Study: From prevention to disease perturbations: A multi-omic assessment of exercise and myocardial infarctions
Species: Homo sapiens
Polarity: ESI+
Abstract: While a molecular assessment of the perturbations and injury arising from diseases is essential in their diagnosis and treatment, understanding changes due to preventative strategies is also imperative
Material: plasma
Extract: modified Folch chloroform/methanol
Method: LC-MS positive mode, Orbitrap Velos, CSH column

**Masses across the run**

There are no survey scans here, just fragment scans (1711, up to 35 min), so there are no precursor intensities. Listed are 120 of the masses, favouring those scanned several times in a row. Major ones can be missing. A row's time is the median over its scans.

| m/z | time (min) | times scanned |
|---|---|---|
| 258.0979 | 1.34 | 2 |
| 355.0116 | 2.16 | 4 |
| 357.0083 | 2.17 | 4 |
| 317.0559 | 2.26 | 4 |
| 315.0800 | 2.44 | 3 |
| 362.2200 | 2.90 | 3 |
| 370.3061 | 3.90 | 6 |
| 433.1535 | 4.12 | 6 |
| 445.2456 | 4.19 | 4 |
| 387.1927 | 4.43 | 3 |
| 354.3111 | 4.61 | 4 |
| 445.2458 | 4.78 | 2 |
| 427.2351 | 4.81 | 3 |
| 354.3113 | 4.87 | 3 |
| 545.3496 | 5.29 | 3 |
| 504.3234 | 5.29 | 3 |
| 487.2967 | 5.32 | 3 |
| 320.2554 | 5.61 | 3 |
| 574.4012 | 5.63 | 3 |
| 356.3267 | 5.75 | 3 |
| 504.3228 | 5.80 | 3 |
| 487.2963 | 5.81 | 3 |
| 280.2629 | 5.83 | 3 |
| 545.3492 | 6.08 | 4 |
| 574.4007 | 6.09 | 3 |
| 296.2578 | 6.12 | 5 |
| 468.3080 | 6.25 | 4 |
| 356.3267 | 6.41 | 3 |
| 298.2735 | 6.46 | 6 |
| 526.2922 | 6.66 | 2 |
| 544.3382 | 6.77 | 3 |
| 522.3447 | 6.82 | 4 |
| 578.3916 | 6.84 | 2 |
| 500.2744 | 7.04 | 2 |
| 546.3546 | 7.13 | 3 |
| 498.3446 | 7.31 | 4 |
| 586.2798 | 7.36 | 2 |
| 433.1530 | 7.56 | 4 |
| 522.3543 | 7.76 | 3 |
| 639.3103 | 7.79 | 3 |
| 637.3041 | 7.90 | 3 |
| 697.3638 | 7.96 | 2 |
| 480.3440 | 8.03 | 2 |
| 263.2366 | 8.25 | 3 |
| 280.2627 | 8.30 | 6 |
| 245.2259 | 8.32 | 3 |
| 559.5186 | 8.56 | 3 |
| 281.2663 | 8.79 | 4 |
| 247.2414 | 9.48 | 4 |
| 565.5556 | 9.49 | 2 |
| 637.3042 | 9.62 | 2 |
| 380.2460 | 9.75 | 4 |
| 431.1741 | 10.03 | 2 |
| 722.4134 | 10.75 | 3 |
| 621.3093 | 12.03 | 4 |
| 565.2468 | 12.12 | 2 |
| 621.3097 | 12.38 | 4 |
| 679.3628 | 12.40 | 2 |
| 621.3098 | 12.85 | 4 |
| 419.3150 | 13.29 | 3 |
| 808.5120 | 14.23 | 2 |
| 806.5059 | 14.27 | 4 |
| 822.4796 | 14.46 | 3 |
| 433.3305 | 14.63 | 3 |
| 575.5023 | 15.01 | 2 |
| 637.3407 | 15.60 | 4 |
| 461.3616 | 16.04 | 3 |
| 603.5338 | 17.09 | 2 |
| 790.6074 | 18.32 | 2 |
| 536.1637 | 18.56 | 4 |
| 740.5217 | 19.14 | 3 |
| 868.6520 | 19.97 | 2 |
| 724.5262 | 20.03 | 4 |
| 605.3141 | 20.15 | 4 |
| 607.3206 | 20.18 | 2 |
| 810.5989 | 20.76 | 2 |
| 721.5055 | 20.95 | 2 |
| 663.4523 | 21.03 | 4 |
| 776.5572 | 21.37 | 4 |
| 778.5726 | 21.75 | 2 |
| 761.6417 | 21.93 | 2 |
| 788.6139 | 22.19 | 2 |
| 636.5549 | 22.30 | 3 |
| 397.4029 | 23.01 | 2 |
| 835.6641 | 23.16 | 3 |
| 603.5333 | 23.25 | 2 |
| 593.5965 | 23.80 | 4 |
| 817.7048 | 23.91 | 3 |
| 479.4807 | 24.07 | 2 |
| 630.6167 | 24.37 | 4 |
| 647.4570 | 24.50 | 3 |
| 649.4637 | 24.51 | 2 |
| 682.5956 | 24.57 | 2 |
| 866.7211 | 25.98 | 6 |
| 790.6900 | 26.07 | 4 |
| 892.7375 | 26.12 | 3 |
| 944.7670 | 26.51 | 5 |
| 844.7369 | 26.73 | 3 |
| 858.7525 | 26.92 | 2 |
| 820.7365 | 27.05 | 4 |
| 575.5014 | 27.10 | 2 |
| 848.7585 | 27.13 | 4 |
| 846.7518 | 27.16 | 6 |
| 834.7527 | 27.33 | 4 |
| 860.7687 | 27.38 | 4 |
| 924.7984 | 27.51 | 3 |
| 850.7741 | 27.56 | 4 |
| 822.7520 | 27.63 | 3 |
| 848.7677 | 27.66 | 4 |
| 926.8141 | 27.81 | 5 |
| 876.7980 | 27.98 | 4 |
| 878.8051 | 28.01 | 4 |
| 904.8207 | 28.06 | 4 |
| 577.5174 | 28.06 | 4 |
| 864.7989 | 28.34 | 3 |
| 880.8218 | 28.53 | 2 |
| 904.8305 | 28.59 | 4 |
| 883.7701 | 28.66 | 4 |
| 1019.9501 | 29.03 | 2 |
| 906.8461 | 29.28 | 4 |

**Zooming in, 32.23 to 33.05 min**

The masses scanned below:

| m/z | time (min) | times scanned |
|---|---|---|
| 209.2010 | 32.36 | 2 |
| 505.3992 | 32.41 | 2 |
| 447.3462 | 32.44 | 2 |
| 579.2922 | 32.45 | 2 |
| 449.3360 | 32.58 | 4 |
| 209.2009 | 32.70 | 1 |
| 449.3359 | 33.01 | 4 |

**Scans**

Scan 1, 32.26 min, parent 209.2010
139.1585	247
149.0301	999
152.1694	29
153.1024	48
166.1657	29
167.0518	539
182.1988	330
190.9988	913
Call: Best ion formula, uncertain: C13H25N2+. May be an in-source fragment. Much of the strong signal is not assigned to this ion.

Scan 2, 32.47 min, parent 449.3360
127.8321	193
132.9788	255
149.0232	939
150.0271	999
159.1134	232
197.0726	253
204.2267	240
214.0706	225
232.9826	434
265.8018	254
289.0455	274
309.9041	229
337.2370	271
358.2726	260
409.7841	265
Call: Best ion formula, uncertain: C26H45N2O4+. This scan alone may not settle the call.

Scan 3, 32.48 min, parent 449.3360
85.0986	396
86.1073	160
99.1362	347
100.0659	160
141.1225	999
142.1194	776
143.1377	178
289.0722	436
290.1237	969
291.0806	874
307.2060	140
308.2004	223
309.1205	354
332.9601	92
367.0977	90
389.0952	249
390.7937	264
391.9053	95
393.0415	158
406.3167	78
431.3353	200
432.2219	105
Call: Best ion formula, uncertain: C26H45N2O4+. This scan alone may not settle the call. Much of the strong signal is not assigned to this ion.

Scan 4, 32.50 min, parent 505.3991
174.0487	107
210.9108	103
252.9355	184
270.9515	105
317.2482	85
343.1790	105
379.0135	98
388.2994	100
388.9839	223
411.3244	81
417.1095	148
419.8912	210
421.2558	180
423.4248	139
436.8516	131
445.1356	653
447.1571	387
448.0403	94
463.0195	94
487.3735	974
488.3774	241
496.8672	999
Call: Best ion formula, uncertain: C30H53N2O4+. This scan alone may not settle the call. Much of the strong signal is not assigned to this ion.

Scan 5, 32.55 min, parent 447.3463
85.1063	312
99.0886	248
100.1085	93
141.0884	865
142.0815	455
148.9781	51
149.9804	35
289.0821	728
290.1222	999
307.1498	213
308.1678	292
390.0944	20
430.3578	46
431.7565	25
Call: Best ion formula, uncertain: C28H47O4+. This scan alone may not settle the call. Much of the strong signal is not assigned to this ion.

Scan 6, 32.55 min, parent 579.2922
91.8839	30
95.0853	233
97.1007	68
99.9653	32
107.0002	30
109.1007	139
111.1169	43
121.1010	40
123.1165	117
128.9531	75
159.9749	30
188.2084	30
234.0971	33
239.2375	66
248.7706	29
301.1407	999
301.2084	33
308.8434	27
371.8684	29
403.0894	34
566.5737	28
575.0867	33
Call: Best ion formula, uncertain: C32H44NaO8+.
Peak formulas, by exact mass:
- 301.1407 = C16H22NaO4+
- 239.2375 = C16H31O+
- 123.1165 = C9H15+
- 121.1010 = C9H13+
- 111.1169 = C8H15+
- 109.1007 = C8H13+
- 97.1007 = C7H13+
- 95.0853 = C7H11+

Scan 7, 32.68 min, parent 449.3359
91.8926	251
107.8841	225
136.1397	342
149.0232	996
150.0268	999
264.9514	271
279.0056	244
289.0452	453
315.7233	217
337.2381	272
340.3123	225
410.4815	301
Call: Best ion formula, uncertain: C26H45N2O4+. This scan alone may not settle the call.

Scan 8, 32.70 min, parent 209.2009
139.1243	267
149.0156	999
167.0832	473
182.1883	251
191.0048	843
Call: Reads as siloxane background ion. This scan alone may not settle the call.

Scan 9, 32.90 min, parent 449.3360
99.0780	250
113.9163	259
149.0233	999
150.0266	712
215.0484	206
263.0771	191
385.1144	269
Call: Best ion formula, uncertain: C26H45N2O4+.

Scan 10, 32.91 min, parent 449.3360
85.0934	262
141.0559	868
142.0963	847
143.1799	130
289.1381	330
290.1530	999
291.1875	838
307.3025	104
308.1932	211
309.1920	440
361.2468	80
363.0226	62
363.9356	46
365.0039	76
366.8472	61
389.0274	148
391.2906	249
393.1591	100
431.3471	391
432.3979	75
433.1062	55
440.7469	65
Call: Best ion formula, uncertain: C26H45N2O4+. This scan alone may not settle the call.

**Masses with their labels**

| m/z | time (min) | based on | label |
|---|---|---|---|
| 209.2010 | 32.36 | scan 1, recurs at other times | tentatively C13H25N2+ (the spectrum may be mixed) (perhaps background, or a peak's tail) |
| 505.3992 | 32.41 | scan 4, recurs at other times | tentatively C30H53N2O4+ (the spectrum may be mixed) (perhaps background, or a peak's tail) |
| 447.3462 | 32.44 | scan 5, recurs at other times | tentatively C28H47O4+ (the spectrum may be mixed) (perhaps background, or a peak's tail) |
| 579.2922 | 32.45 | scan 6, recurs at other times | tentatively C32H44NaO8+ (perhaps background, or a peak's tail) |
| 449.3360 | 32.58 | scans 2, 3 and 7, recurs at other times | tentatively C26H45N2O4+ (perhaps background, or a peak's tail) |
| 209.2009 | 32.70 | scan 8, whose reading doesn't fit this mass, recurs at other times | unlabelled (perhaps background, or a peak's tail) |
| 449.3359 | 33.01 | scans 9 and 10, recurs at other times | tentatively C26H45N2O4+ (perhaps background, or a peak's tail) |